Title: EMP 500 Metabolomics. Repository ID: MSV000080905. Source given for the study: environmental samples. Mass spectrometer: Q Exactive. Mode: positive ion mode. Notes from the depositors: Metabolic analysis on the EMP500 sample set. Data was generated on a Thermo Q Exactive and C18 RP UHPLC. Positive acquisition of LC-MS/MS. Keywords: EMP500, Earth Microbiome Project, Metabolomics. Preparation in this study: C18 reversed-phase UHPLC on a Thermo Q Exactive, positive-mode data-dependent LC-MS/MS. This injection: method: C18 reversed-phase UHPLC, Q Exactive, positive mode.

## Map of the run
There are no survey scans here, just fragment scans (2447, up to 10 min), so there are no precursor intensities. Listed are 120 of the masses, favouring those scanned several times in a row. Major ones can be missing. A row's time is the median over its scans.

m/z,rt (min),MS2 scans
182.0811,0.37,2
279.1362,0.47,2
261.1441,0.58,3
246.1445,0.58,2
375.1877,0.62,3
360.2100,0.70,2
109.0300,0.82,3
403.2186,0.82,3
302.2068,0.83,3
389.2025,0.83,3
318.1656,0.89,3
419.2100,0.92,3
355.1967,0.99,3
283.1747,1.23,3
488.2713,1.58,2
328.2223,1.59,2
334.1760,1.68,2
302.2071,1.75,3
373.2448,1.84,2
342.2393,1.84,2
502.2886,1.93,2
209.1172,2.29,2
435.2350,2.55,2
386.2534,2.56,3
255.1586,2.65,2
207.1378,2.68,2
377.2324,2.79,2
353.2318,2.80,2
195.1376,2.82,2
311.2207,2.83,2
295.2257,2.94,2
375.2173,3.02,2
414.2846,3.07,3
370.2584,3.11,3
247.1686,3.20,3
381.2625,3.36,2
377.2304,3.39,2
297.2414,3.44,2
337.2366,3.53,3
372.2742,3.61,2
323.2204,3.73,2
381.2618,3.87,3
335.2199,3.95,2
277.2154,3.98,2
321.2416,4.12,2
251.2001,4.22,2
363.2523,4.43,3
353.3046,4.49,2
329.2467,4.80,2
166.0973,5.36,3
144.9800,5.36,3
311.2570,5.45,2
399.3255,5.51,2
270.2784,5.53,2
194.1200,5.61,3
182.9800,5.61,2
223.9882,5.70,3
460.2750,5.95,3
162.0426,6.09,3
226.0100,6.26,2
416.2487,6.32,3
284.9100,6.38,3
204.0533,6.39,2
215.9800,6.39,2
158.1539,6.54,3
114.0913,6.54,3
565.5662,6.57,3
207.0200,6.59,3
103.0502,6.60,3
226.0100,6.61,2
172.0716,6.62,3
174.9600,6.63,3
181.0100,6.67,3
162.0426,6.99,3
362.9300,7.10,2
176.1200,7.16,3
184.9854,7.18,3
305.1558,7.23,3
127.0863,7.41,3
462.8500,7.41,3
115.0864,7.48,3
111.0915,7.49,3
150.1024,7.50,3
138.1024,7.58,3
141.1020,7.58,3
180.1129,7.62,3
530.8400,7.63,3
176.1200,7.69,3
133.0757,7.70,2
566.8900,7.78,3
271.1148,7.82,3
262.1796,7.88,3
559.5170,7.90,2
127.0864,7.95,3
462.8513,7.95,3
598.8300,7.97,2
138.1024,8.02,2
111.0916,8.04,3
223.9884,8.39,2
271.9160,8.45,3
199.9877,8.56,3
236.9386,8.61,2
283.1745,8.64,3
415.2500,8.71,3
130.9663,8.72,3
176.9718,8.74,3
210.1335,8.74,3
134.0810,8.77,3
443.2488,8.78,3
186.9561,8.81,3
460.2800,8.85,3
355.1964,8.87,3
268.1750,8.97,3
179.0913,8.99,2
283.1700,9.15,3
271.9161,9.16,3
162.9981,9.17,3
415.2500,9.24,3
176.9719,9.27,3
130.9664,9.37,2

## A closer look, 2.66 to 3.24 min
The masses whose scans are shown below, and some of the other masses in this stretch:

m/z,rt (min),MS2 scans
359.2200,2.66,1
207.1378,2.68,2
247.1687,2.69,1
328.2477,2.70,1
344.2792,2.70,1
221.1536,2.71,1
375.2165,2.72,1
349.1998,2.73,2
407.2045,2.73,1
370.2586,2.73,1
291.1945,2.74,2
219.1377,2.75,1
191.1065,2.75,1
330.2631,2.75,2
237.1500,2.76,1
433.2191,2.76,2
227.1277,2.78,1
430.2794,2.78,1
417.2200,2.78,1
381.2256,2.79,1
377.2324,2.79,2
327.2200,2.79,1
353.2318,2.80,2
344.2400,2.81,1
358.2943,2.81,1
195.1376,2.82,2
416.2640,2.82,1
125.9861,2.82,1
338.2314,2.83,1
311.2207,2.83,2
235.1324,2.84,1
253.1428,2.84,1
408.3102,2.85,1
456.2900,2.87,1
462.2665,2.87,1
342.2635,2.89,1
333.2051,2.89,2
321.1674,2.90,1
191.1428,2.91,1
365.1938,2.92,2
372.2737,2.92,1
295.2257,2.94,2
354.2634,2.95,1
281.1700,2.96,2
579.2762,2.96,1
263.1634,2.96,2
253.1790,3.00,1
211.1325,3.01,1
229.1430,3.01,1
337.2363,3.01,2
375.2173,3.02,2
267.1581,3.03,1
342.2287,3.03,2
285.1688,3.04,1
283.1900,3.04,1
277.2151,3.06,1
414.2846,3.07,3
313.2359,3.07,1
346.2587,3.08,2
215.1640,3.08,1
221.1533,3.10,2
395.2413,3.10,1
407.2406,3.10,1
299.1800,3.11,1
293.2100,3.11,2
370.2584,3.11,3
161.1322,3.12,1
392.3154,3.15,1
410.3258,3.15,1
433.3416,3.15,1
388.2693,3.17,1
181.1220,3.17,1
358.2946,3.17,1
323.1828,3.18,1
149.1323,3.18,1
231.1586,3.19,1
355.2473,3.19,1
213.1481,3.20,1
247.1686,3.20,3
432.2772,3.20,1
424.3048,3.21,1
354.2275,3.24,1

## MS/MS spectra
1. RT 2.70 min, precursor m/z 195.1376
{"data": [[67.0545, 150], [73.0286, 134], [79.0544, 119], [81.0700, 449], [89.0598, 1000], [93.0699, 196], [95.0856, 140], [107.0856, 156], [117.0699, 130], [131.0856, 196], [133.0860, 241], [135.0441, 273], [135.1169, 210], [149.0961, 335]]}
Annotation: The ion is C12H19O2+. (p = 1.00).
Peak formulas, by exact mass: 67.0545 C5H7+ | 73.0286 C3H5O2+ | 79.0544 C6H7+ | 81.0700 C6H9+ | 93.0699 C7H9+ | 95.0856 C7H11+ | 107.0856 C8H11+ (C4H8O2 lost) | 117.0699 C9H9+ | 131.0856 C10H11+ | 135.1169 C10H15+ (C2H4O2 lost) | 149.0961 C10H13O+ (C2H6O lost)

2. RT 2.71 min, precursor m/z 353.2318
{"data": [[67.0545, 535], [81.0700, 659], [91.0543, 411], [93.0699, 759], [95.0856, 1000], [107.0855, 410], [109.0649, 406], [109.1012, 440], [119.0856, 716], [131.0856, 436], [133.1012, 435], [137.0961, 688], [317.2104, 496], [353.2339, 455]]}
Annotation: The ion is C20H33O5+. (p = 1.00).
Peak formulas, by exact mass: 67.0545 C5H7+ | 81.0700 C6H9+ | 91.0543 C7H7+ | 93.0699 C7H9+ | 95.0856 C7H11+ | 107.0855 C8H11+ | 109.0649 C7H9O+ | 109.1012 C8H13+ | 119.0856 C9H11+ | 131.0856 C10H11+ | 133.1012 C10H13+ | 137.0961 C9H13O+ | 317.2104 C20H29O3+ (2 H2O lost) | 353.2339 C20H33O5+ (precursor)

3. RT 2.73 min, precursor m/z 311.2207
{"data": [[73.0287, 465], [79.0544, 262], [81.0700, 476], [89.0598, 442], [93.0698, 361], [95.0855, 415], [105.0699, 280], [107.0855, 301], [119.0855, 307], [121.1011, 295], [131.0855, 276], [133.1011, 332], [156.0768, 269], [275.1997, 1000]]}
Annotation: The ion is C18H31O4+. (p = 1.00).
Peak formulas, by exact mass: 73.0287 C3H5O2+ | 79.0544 C6H7+ | 81.0700 C6H9+ | 93.0698 C7H9+ | 95.0855 C7H11+ | 105.0699 C8H9+ | 107.0855 C8H11+ | 119.0855 C9H11+ | 131.0855 C10H11+ | 133.1011 C10H13+ | 275.1997 C18H27O2+ (2 H2O lost)

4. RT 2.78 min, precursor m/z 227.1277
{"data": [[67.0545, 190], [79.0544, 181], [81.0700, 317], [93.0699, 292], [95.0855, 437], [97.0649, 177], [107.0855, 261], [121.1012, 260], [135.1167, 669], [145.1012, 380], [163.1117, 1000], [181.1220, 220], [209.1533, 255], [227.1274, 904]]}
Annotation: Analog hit: Dodecanedioic acid | O=C(O)CCCCCCCCCCC(=O)O | [M+H]+ | delta -4.0313 | -H4. (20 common, 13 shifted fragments) So [M+H]+ of C12H18O4. Treat the relationship as a lead only.
Peak formulas, by exact mass: 67.0545 C5H7+ | 79.0544 C6H7+ | 81.0700 C6H9+ | 93.0699 C7H9+ | 95.0855 C7H11+ | 97.0649 C6H9O+ | 107.0855 C8H11+ | 135.1167 C10H15+ (C2H4O4 lost) | 145.1012 C11H13+ | 163.1117 C11H15O+ (CH2O2 + H2O lost) | 181.1220 C11H17O2+ (CH2O2 lost) | 227.1274 C12H19O4+ (precursor)

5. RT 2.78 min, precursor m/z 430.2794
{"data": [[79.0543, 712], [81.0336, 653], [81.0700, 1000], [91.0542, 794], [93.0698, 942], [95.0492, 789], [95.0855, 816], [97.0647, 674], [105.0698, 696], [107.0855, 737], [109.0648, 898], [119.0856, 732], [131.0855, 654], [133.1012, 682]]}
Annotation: Best ion formula, uncertain: C22H40NO7+. (p = 0.69).
Peak formulas, by exact mass: 79.0543 C6H7+ | 81.0336 C5H5O+ | 81.0700 C6H9+ | 91.0542 C7H7+ | 93.0698 C7H9+ | 95.0492 C6H7O+ | 95.0855 C7H11+ | 97.0647 C6H9O+ | 105.0698 C8H9+ | 107.0855 C8H11+ | 109.0648 C7H9O+ | 119.0856 C9H11+ | 131.0855 C10H11+ | 133.1012 C10H13+

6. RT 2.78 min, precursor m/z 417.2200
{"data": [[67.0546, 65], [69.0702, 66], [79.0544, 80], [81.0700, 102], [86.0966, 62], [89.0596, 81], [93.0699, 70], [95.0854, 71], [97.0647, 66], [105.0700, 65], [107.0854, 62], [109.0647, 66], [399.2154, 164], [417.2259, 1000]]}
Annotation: Small ions: 107.0854 C8H11+, 105.0700 C8H9+, 95.0854 C7H11+, 93.0699 C7H9+, 89.0596 C4H9O2+, 86.0966 C5H12N+, 81.0700 C6H9+, 79.0544 C6H7+, 69.0702 C5H9+, 67.0546 C5H7+. Possible markers: 89.0596 (polyethylene glycol unit), 86.0966 (leucine or isoleucine immonium). No formula scored well. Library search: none.

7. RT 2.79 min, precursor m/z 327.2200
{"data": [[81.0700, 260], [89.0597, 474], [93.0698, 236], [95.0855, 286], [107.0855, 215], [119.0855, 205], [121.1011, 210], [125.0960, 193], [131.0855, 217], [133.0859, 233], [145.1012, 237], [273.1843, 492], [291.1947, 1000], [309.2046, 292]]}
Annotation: Small ions: 119.0855 C9H11+, 107.0855 C8H11+, 95.0855 C7H11+, 93.0698 C7H9+, 89.0597 C4H9O2+, 81.0700 C6H9+. Possible markers: 89.0597 (polyethylene glycol unit). No formula scored well. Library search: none.

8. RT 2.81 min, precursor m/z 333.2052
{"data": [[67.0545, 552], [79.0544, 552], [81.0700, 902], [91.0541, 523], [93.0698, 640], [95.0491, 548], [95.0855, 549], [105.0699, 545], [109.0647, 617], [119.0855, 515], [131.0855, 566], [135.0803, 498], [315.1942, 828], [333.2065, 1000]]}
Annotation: The ion is C20H29O4+. (p = 1.00).
Peak formulas, by exact mass: 67.0545 C5H7+ | 79.0544 C6H7+ | 81.0700 C6H9+ | 91.0541 C7H7+ | 93.0698 C7H9+ | 95.0491 C6H7O+ | 95.0855 C7H11+ | 105.0699 C8H9+ | 109.0647 C7H9O+ | 119.0855 C9H11+ | 131.0855 C10H11+ | 135.0803 C9H11O+ | 315.1942 C20H27O3+ (H2O lost) | 333.2065 C20H29O4+ (precursor)

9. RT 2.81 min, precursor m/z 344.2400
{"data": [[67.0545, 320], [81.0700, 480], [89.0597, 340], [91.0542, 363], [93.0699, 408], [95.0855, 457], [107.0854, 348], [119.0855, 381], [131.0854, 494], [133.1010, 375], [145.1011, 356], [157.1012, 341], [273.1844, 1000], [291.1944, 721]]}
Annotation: A weak lead: FA 18:3;O3, C18H30O5, [M+NH4]+. (p = 0.56).
Peak formulas, by exact mass: 67.0545 C5H7+ | 81.0700 C6H9+ | 91.0542 C7H7+ | 93.0699 C7H9+ | 95.0855 C7H11+ | 107.0854 C8H11+ | 119.0855 C9H11+ | 131.0854 C10H11+ | 133.1010 C10H13+ | 145.1011 C11H13+ | 157.1012 C12H13+ | 273.1844 C18H25O2+ | 291.1944 C18H27O3+ (2 H2O + NH3 lost)

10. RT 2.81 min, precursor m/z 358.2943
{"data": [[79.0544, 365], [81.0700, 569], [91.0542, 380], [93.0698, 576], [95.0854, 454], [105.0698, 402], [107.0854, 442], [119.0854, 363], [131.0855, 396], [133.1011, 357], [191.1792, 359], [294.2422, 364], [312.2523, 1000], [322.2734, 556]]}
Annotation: Best ion formula, uncertain: C20H40NO4+. (p = 0.65).
Peak formulas, by exact mass: 79.0544 C6H7+ | 81.0700 C6H9+ | 91.0542 C7H7+ | 93.0698 C7H9+ | 95.0854 C7H11+ | 105.0698 C8H9+ | 107.0854 C8H11+ | 119.0854 C9H11+ | 131.0855 C10H11+ | 133.1011 C10H13+ | 191.1792 C14H23+ | 294.2422 C18H32NO2+ | 312.2523 C18H34NO3+ (C2H6O lost) | 322.2734 C20H36NO2+ (2 H2O lost)

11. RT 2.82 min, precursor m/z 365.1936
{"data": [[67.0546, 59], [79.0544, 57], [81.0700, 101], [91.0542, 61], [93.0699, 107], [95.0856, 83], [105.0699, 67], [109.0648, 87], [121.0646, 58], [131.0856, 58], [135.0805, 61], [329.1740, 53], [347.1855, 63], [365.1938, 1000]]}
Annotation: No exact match. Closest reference: Nodosin, C=C1C(=O)C23CC1CC(O)C2C12COC(O)C1C(C)(C)CCC2OC3=O ([M+H]+ 363.1802), shifted by +2.0157 (+H2). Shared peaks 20, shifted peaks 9. That gives C20H28O6 ([M+H]+). The formula is firmer than the structure.
Peak formulas, by exact mass: 67.0546 C5H7+ | 79.0544 C6H7+ | 81.0700 C6H9+ | 91.0542 C7H7+ | 93.0699 C7H9+ | 95.0856 C7H11+ | 105.0699 C8H9+ | 109.0648 C7H9O+ | 121.0646 C8H9O+ | 131.0856 C10H11+ | 135.0805 C9H11O+ | 365.1938 C20H29O6+ (precursor)

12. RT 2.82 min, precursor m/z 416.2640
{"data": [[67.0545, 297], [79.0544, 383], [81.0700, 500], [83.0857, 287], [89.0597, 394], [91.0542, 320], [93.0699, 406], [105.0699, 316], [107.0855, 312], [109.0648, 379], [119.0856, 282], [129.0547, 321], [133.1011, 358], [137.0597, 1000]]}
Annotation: C21H38NO7+; most likely C21H34O7 as [M+NH4]+. No structure assigned. (p = 0.78).
Peak formulas, by exact mass: 67.0545 C5H7+ | 79.0544 C6H7+ | 81.0700 C6H9+ | 83.0857 C6H11+ | 89.0597 C4H9O2+ | 91.0542 C7H7+ | 93.0699 C7H9+ | 105.0699 C8H9+ | 107.0855 C8H11+ | 109.0648 C7H9O+ | 119.0856 C9H11+ | 129.0547 C6H9O3+ | 133.1011 C10H13+ | 137.0597 C8H9O2+

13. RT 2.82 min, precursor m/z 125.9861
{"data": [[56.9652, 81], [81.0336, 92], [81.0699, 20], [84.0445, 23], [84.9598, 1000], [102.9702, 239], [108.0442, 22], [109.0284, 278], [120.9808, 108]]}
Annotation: Reads as calcium adduct ion (CaC3H4NO2+). (p = 0.65)

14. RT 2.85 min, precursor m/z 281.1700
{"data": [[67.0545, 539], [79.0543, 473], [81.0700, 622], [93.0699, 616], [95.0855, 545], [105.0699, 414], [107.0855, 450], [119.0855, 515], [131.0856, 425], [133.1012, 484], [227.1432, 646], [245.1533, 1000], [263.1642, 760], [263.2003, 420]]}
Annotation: Small ions: 133.1012 C10H13+, 131.0856 C10H11+, 119.0855 C9H11+, 107.0855 C8H11+, 105.0699 C8H9+, 95.0855 C7H11+, 93.0699 C7H9+, 81.0700 C6H9+, 79.0543 C6H7+, 67.0545 C5H7+. No formula scored well. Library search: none.

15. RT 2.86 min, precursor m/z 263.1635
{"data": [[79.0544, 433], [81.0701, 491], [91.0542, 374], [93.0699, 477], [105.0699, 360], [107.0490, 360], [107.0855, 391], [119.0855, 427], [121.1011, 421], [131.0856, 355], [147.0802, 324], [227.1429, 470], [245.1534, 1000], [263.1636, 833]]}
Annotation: The ion is C16H23O3+. (p = 1.00).
Peak formulas, by exact mass: 79.0544 C6H7+ | 81.0701 C6H9+ | 91.0542 C7H7+ | 93.0699 C7H9+ | 105.0699 C8H9+ | 107.0490 C7H7O+ | 107.0855 C8H11+ | 119.0855 C9H11+ | 131.0856 C10H11+ | 147.0802 C10H11O+ | 227.1429 C16H19O+ (2 H2O lost) | 245.1534 C16H21O2+ (H2O lost) | 263.1636 C16H23O3+ (precursor)

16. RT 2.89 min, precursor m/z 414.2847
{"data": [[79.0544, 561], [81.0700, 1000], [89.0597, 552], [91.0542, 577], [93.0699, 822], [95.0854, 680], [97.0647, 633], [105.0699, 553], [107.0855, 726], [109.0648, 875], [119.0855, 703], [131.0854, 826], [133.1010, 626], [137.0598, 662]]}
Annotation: C22H40NO6+; most likely C22H36O6 as [M+NH4]+. No structure assigned. (p = 0.98).
Peak formulas, by exact mass: 79.0544 C6H7+ | 81.0700 C6H9+ | 91.0542 C7H7+ | 93.0699 C7H9+ | 95.0854 C7H11+ | 97.0647 C6H9O+ | 105.0699 C8H9+ | 107.0855 C8H11+ | 109.0648 C7H9O+ | 119.0855 C9H11+ | 131.0854 C10H11+ | 133.1010 C10H13+ | 137.0598 C8H9O2+

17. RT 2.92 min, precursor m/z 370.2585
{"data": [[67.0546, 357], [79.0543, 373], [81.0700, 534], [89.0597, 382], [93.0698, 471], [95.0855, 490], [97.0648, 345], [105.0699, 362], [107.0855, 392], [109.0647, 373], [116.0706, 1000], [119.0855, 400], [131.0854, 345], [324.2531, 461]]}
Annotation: The ion is C20H36NO5+. (p = 1.00).
Peak formulas, by exact mass: 67.0546 C5H7+ | 79.0543 C6H7+ | 81.0700 C6H9+ | 93.0698 C7H9+ | 95.0855 C7H11+ | 97.0648 C6H9O+ | 105.0699 C8H9+ | 107.0855 C8H11+ | 109.0647 C7H9O+ | 119.0855 C9H11+ | 131.0854 C10H11+ | 324.2531 C19H34NO3+ (CH2O2 lost)

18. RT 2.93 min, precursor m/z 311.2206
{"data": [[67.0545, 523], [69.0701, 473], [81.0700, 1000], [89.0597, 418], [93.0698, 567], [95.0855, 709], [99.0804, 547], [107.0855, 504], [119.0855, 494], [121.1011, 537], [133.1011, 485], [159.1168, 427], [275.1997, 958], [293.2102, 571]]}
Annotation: The ion is C18H31O4+. (p = 1.00).
Peak formulas, by exact mass: 67.0545 C5H7+ | 69.0701 C5H9+ | 81.0700 C6H9+ | 93.0698 C7H9+ | 95.0855 C7H11+ | 99.0804 C6H11O+ | 107.0855 C8H11+ | 119.0855 C9H11+ | 133.1011 C10H13+ | 159.1168 C12H15+ | 275.1997 C18H27O2+ (2 H2O lost) | 293.2102 C18H29O3+ (H2O lost)

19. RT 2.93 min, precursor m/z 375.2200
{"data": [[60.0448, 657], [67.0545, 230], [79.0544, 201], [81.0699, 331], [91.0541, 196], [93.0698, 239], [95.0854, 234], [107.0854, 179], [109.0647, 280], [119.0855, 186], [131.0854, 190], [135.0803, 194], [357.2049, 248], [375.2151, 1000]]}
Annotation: Small ions: 131.0854 C10H11+, 119.0855 C9H11+, 107.0854 C8H11+, 95.0854 C7H11+, 93.0698 C7H9+, 91.0541 C7H7+, 81.0699 C6H9+, 79.0544 C6H7+, 67.0545 C5H7+, 60.0448 C2H6NO+. Possible markers: 91.0541 (benzyl or tropylium). No formula scored well. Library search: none.

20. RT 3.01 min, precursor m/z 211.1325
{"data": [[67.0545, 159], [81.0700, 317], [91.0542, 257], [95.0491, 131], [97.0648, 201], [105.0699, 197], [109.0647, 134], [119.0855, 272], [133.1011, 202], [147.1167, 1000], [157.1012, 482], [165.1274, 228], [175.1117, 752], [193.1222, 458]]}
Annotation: The ion is C12H19O3+. (p = 1.00).
Peak formulas, by exact mass: 67.0545 C5H7+ | 81.0700 C6H9+ | 91.0542 C7H7+ | 95.0491 C6H7O+ | 97.0648 C6H9O+ | 105.0699 C8H9+ | 109.0647 C7H9O+ | 119.0855 C9H11+ (C3H8O3 lost) | 133.1011 C10H13+ (C2H6O3 lost) | 147.1167 C11H15+ (CH2O2 + H2O lost) | 157.1012 C12H13+ (3 H2O lost) | 165.1274 C11H17O+ (CH2O2 lost) | 175.1117 C12H15O+ (2 H2O lost) | 193.1222 C12H17O2+ (H2O lost)

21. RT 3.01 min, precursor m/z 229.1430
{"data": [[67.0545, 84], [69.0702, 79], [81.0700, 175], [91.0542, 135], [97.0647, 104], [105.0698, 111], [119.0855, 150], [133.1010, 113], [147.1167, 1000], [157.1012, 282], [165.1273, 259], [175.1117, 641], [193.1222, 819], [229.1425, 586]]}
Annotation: C12H20O4, [M+H]+: FA 12:2;O2 or an isomer (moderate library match). Only the carbons, unsaturation and extra oxygens of the chain are known.
Peak formulas, by exact mass: 67.0545 C5H7+ | 69.0702 C5H9+ | 81.0700 C6H9+ | 91.0542 C7H7+ | 97.0647 C6H9O+ | 105.0698 C8H9+ | 119.0855 C9H11+ | 133.1010 C10H13+ | 147.1167 C11H15+ | 157.1012 C12H13+ | 165.1273 C11H17O+ (CH2O2 + H2O lost) | 175.1117 C12H15O+ (3 H2O lost) | 193.1222 C12H17O2+ (2 H2O lost) | 229.1425 C12H21O4+ (precursor)

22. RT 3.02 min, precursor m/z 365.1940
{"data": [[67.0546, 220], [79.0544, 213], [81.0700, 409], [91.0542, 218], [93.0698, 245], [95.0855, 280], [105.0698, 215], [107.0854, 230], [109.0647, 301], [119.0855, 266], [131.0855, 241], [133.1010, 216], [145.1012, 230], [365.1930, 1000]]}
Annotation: Formula candidates: C20H29O6+ 0.81. If right, neutral C20H28O6, [M+H]+. Assuming C20H29O6+: fragments: 145.1012 C11H13+, 133.1010 C10H13+, 131.0855 C10H11+, 119.0855 C9H11+, 109.0647 C7H9O+, 107.0854 C8H11+, 105.0698 C8H9+, 95.0855 C7H11+, 93.0698 C7H9+, 91.0542 C7H7+, 81.0700 C6H9+, 79.0544 C6H7+, 67.0546 C5H7+. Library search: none.

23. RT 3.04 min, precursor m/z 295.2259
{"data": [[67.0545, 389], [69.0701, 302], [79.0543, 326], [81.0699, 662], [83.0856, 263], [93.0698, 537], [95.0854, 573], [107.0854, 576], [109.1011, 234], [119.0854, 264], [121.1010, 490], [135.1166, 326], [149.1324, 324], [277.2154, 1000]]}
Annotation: The ion is C18H31O3+. (p = 1.00).
Peak formulas, by exact mass: 67.0545 C5H7+ | 69.0701 C5H9+ | 79.0543 C6H7+ | 81.0699 C6H9+ | 83.0856 C6H11+ | 93.0698 C7H9+ | 95.0854 C7H11+ | 107.0854 C8H11+ | 109.1011 C8H13+ | 119.0854 C9H11+ | 135.1166 C10H15+ | 149.1324 C11H17+ | 277.2154 C18H29O2+ (H2O lost)

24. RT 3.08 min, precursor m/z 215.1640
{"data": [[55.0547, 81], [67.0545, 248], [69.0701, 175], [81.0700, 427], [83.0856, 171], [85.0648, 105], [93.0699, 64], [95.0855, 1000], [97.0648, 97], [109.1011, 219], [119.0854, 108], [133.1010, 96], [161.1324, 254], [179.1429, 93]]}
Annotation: The ion is C12H23O3+. (p = 1.00).
Peak formulas, by exact mass: 55.0547 C4H7+ | 67.0545 C5H7+ | 69.0701 C5H9+ | 81.0700 C6H9+ | 83.0856 C6H11+ | 85.0648 C5H9O+ | 93.0699 C7H9+ | 95.0855 C7H11+ | 97.0648 C6H9O+ | 109.1011 C8H13+ | 119.0854 C9H11+ | 133.1010 C10H13+ | 161.1324 C12H17+ (3 H2O lost) | 179.1429 C12H19O+ (2 H2O lost)

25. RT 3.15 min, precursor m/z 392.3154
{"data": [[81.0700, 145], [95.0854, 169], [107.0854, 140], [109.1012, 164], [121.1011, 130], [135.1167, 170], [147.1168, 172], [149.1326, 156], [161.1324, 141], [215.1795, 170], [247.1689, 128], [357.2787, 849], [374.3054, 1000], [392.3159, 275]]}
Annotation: The ion is C24H42NO3+. (p = 1.00). Class: Steroids and steroid derivatives.
Peak formulas, by exact mass: 81.0700 C6H9+ | 95.0854 C7H11+ | 107.0854 C8H11+ | 109.1012 C8H13+ | 135.1167 C10H15+ | 147.1168 C11H15+ | 149.1326 C11H17+ | 161.1324 C12H17+ | 215.1795 C16H23+ | 247.1689 C16H23O2+ | 357.2787 C24H37O2+ (H2O + NH3 lost) | 374.3054 C24H40NO2+ (H2O lost) | 392.3159 C24H42NO3+ (precursor)

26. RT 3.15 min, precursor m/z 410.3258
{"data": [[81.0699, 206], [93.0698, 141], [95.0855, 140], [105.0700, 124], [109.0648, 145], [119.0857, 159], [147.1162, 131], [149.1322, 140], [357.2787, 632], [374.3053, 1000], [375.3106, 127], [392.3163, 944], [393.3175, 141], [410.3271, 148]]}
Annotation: The ion is C24H44NO4+. (p = 0.99).
Peak formulas, by exact mass: 81.0699 C6H9+ | 93.0698 C7H9+ | 95.0855 C7H11+ | 105.0700 C8H9+ | 109.0648 C7H9O+ | 119.0857 C9H11+ | 147.1162 C11H15+ | 149.1322 C11H17+ | 357.2787 C24H37O2+ (2 H2O + NH3 lost) | 374.3053 C24H40NO2+ (2 H2O lost) | 392.3163 C24H42NO3+ (H2O lost) | 410.3271 C24H44NO4+ (precursor)

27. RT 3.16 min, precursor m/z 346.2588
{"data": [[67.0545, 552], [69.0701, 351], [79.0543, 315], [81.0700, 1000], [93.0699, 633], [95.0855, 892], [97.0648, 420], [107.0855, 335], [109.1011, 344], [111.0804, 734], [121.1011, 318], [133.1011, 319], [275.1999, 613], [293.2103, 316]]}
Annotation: The ion is C18H36NO5+. (p = 1.00).
Peak formulas, by exact mass: 67.0545 C5H7+ | 69.0701 C5H9+ | 79.0543 C6H7+ | 81.0700 C6H9+ | 93.0699 C7H9+ | 95.0855 C7H11+ | 97.0648 C6H9O+ | 107.0855 C8H11+ | 109.1011 C8H13+ | 111.0804 C7H11O+ | 133.1011 C10H13+ | 275.1999 C18H27O2+ | 293.2103 C18H29O3+ (2 H2O + NH3 lost)

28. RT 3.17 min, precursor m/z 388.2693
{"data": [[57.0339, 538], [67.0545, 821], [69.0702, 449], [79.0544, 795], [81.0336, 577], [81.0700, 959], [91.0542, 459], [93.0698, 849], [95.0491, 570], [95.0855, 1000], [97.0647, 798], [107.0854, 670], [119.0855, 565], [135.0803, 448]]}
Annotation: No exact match. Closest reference: 14-hydroxy-14-(hydroxymethyl)-5,9-dimethyltetracyclo[11.2.1.0,.0,]hexadecane-5-carboxylic acid, CC1(C(=O)O)CCCC2(C)C3CCC4CC3(CCC12)CC4(O)CO ([M+NH4]+ 354.2639), shifted by +34.0055 (+H2O2). 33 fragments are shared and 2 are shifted. Ion C20H38NO6+, neutral C20H34O6. The link is tentative.
Peak formulas, by exact mass: 57.0339 C3H5O+ | 67.0545 C5H7+ | 69.0702 C5H9+ | 79.0544 C6H7+ | 81.0700 C6H9+ | 91.0542 C7H7+ | 93.0698 C7H9+ | 95.0491 C6H7O+ | 95.0855 C7H11+ | 97.0647 C6H9O+ | 107.0854 C8H11+ | 119.0855 C9H11+ | 135.0803 C9H11O+

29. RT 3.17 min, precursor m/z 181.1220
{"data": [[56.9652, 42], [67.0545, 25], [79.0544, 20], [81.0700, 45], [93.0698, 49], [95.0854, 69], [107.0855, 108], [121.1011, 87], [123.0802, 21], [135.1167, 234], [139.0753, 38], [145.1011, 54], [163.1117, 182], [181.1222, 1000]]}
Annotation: C11H16O2, seen as [M+H]+. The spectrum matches Dihydroactinidiolide, CC1(C)CCCC2(C)OC(=O)C=C12 (MSI level 2).
Peak formulas, by exact mass: 67.0545 C5H7+ | 79.0544 C6H7+ | 81.0700 C6H9+ | 93.0698 C7H9+ (C4H8O2 lost) | 95.0854 C7H11+ (C4H6O2 lost) | 107.0855 C8H11+ (C3H6O2 lost) | 123.0802 C8H11O+ (C3H6O lost) | 135.1167 C10H15+ (CH2O2 lost) | 139.0753 C8H11O2+ (C3H6 lost) | 145.1011 C11H13+ (2 H2O lost) | 163.1117 C11H15O+ (H2O lost) | 181.1222 C11H17O2+ (precursor)

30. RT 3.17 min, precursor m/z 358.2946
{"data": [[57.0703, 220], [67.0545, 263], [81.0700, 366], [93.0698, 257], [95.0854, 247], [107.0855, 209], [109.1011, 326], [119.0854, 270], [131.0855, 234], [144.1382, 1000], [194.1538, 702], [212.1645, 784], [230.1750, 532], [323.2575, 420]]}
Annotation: The ion is C20H40NO4+. (p = 0.99).
Peak formulas, by exact mass: 57.0703 C4H9+ | 67.0545 C5H7+ | 81.0700 C6H9+ | 93.0698 C7H9+ | 95.0854 C7H11+ | 107.0855 C8H11+ | 109.1011 C8H13+ | 119.0854 C9H11+ | 131.0855 C10H11+ | 194.1538 C12H20NO+ | 212.1645 C12H22NO2+ | 230.1750 C12H24NO3+ | 323.2575 C20H35O3+ (H2O + NH3 lost)

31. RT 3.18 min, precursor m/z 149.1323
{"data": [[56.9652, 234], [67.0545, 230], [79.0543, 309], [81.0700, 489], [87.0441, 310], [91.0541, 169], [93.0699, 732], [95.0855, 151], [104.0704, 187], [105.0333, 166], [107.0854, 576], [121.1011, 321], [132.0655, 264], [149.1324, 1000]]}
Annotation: The ion is C11H17+. (p = 1.00).
Peak formulas, by exact mass: 67.0545 C5H7+ (C6H10 lost) | 79.0543 C6H7+ (C5H10 lost) | 81.0700 C6H9+ (C5H8 lost) | 91.0541 C7H7+ (C4H10 lost) | 93.0699 C7H9+ (C4H8 lost) | 95.0855 C7H11+ (C4H6 lost) | 107.0854 C8H11+ (C3H6 lost) | 149.1324 C11H17+ (precursor)

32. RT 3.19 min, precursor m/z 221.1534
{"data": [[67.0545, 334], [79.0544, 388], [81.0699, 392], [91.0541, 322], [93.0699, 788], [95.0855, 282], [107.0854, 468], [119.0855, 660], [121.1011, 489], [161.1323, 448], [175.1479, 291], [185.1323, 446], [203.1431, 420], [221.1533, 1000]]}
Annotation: The ion is C14H21O2+. (p = 1.00).
Peak formulas, by exact mass: 67.0545 C5H7+ | 79.0544 C6H7+ | 81.0699 C6H9+ | 91.0541 C7H7+ | 93.0699 C7H9+ | 95.0855 C7H11+ | 107.0854 C8H11+ | 119.0855 C9H11+ | 161.1323 C12H17+ (C2H4O2 lost) | 175.1479 C13H19+ (CH2O2 lost) | 185.1323 C14H17+ (2 H2O lost) | 203.1431 C14H19O+ (H2O lost) | 221.1533 C14H21O2+ (precursor)

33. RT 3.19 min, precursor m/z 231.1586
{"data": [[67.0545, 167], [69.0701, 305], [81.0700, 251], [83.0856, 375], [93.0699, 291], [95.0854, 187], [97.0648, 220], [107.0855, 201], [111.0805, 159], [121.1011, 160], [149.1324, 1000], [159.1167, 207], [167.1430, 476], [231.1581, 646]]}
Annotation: [M+H]+, C12H22O4, O=C(O)CCCCCCCCCCC(=O)O, Dodecanedioic acid [level 2] Chain, branch and double-bond positions are not determined. (Fatty Acyls).
Peak formulas, by exact mass: 67.0545 C5H7+ | 69.0701 C5H9+ | 81.0700 C6H9+ | 83.0856 C6H11+ | 93.0699 C7H9+ | 95.0854 C7H11+ | 97.0648 C6H9O+ | 107.0855 C8H11+ | 111.0805 C7H11O+ | 149.1324 C11H17+ | 159.1167 C12H15+ | 167.1430 C11H19O+ (CH2O2 + H2O lost) | 231.1581 C12H23O4+ (precursor)

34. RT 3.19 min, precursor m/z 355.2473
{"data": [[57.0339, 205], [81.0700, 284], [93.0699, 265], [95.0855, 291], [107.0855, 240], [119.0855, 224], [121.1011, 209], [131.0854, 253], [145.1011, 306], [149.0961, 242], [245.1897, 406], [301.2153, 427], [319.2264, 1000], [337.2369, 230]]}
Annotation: The ion is C20H35O5+. Another ion of the same compound would help confirm this. (p = 0.93).
Peak formulas, by exact mass: 57.0339 C3H5O+ | 81.0700 C6H9+ | 93.0699 C7H9+ | 95.0855 C7H11+ | 107.0855 C8H11+ | 119.0855 C9H11+ | 131.0854 C10H11+ | 145.1011 C11H13+ | 149.0961 C10H13O+ | 245.1897 C17H25O+ | 301.2153 C20H29O2+ (3 H2O lost) | 319.2264 C20H31O3+ (2 H2O lost) | 337.2369 C20H33O4+ (H2O lost)

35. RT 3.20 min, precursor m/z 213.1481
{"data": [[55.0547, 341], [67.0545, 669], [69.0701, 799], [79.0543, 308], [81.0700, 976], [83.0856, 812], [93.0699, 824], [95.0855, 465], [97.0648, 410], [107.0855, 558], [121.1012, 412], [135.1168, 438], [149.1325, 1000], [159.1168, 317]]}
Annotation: Comes out with scan 33, and together they fit one molecule, C12H22O4, as [M+H]+ there and [M+H-H2O]+ here. Putatively Dodecanedioic acid (C12H22O4, [M+H-H2O]+): O=C(O)CCCCCCCCCCC(=O)O Branching and double-bond position are not determined by this spectrum.
Peak formulas, by exact mass: 55.0547 C4H7+ | 67.0545 C5H7+ | 69.0701 C5H9+ | 79.0543 C6H7+ | 81.0700 C6H9+ | 83.0856 C6H11+ | 93.0699 C7H9+ | 95.0855 C7H11+ | 97.0648 C6H9O+ | 107.0855 C8H11+ | 135.1168 C10H15+ (C2H6O3 lost) | 149.1325 C11H17+ (CH2O2 + H2O lost) | 159.1168 C12H15+ (3 H2O lost)

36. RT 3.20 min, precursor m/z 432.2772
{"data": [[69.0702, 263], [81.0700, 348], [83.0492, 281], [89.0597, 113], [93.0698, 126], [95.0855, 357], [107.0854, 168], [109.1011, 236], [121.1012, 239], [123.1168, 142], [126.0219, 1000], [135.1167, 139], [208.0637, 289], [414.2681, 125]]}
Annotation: C22H42NO5S+; most likely C22H41NO5S as [M+H]+. No structure assigned. (p = 0.80).
Peak formulas, by exact mass: 69.0702 C5H9+ | 81.0700 C6H9+ | 83.0492 C5H7O+ | 93.0698 C7H9+ | 95.0855 C7H11+ | 107.0854 C8H11+ | 109.1011 C8H13+ | 123.1168 C9H15+ | 126.0219 C2H8NO3S+ | 135.1167 C10H15+ | 208.0637 C7H14NO4S+ | 414.2681 C22H40NO4S+ (H2O lost)

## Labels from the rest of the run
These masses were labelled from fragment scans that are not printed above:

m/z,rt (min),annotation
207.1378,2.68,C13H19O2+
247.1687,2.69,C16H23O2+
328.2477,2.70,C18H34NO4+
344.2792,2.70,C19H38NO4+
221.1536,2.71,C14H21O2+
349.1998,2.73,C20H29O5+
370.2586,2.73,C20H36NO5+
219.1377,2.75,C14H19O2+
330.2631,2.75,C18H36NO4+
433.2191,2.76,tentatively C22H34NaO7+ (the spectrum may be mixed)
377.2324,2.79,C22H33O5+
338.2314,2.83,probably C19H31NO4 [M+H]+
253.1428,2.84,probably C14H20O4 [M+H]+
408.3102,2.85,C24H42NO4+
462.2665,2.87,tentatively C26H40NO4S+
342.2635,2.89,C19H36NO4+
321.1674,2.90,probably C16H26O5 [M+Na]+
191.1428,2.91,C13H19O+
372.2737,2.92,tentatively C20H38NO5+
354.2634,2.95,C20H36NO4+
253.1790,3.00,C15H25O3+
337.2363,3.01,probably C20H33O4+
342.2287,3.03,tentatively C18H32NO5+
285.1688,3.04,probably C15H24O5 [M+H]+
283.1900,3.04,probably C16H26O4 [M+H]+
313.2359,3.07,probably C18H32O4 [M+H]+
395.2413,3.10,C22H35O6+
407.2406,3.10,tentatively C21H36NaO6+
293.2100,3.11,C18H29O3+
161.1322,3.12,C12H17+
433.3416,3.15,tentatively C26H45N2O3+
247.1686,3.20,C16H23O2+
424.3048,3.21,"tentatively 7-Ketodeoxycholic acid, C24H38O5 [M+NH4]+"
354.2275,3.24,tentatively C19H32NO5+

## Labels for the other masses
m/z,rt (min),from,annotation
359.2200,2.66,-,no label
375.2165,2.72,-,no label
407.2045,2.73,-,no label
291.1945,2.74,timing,probably [M+H-2H2O]+ of the molecule that gives 344.2400 (tentatively FA 18:3;O3)
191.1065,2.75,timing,probably [M+H-2H2O]+ of the molecule that gives 227.1277 (C12H18O4)
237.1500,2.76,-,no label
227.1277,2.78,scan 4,probably C12H18O4 [M+H]+
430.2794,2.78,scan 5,tentatively C22H40NO7+
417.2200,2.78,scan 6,no label
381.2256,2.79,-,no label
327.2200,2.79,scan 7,no label
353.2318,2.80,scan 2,C20H33O5+
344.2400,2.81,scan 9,"tentatively FA 18:3;O3, C18H30O5 [M+NH4]+"
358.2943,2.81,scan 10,tentatively C20H40NO4+
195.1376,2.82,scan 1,C12H19O2+
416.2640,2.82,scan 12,probably C21H34O7 [M+NH4]+
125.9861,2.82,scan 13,probably a calcium adduct ion
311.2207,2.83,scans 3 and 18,C18H31O4+
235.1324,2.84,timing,probably [M+H-H2O]+ of the molecule that gives 253.1428 (C14H20O4)
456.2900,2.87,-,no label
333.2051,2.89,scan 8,C20H29O4+
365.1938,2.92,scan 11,probably C20H28O6 [M+H]+
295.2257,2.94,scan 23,C18H31O3+
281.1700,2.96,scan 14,no label
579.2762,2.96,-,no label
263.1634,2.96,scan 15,C16H23O3+
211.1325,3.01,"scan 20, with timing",probably [M+H-H2O]+ of the molecule that gives 229.1430 (tentatively FA 12:2;O2 or an isomer)
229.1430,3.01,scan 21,"tentatively FA 12:2;O2 or an isomer, C12H20O4 [M+H]+"
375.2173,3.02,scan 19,no label
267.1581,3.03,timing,probably [M+H-H2O]+ of the molecule that gives 285.1688 (C15H24O5)
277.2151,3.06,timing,probably [M+H-2H2O]+ of the molecule that gives 313.2359 (C18H32O4)
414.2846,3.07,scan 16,probably C22H36O6 [M+NH4]+
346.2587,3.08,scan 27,C18H36NO5+
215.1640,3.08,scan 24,C12H23O3+
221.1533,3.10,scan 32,C14H21O2+
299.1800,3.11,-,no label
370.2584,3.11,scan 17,C20H36NO5+
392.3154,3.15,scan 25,C24H42NO3+
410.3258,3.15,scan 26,C24H44NO4+
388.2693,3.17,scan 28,probably C20H34O6 [M+NH4]+
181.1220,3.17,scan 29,"putatively Dihydroactinidiolide, C11H16O2 [M+H]+"
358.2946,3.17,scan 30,C20H40NO4+
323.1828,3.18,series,"probably a PEG-type polymer or detergent, one of a series with steps of C2H4O"
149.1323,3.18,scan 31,C11H17+
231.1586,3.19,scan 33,"putatively Dodecanedioic acid or an isomer, C12H22O4 [M+H]+"
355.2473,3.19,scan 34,probably C20H35O5+
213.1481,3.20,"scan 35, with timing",probably [M+H-H2O]+ of the molecule that gives 231.1586 (putatively Dodecanedioic acid or an isomer)
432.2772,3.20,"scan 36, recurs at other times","probably C22H41NO5S [M+H]+ (perhaps background, or a peak's tail)"

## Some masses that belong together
- At 2.78 min, 2 masses probably come from one molecule, C12H18O4: 227.1277 [M+H]+ and 191.1065 [M+H-2H2O]+.
- At 2.81 min, 2 masses probably come from one molecule, tentatively FA 18:3;O3 (C18H30O5): 344.2400 [M+NH4]+ and 291.1945 [M+H-2H2O]+.
- At 2.84 min, 2 masses probably come from one molecule, C14H20O4: 253.1428 [M+H]+ and 235.1324 [M+H-H2O]+.
- At 3.01 min, 2 masses probably come from one molecule, tentatively FA 12:2;O2 or an isomer (C12H20O4): 229.1430 [M+H]+ and 211.1325 [M+H-H2O]+.
- At 3.04 min, 2 masses probably come from one molecule, C15H24O5: 285.1688 [M+H]+ and 267.1581 [M+H-H2O]+.
- At 3.07 min, 2 masses probably come from one molecule, C18H32O4: 313.2359 [M+H]+ and 277.2151 [M+H-2H2O]+.
- At 3.19 min, 2 masses probably come from one molecule, putatively Dodecanedioic acid or an isomer (C12H22O4): 231.1586 [M+H]+ and 213.1481 [M+H-H2O]+.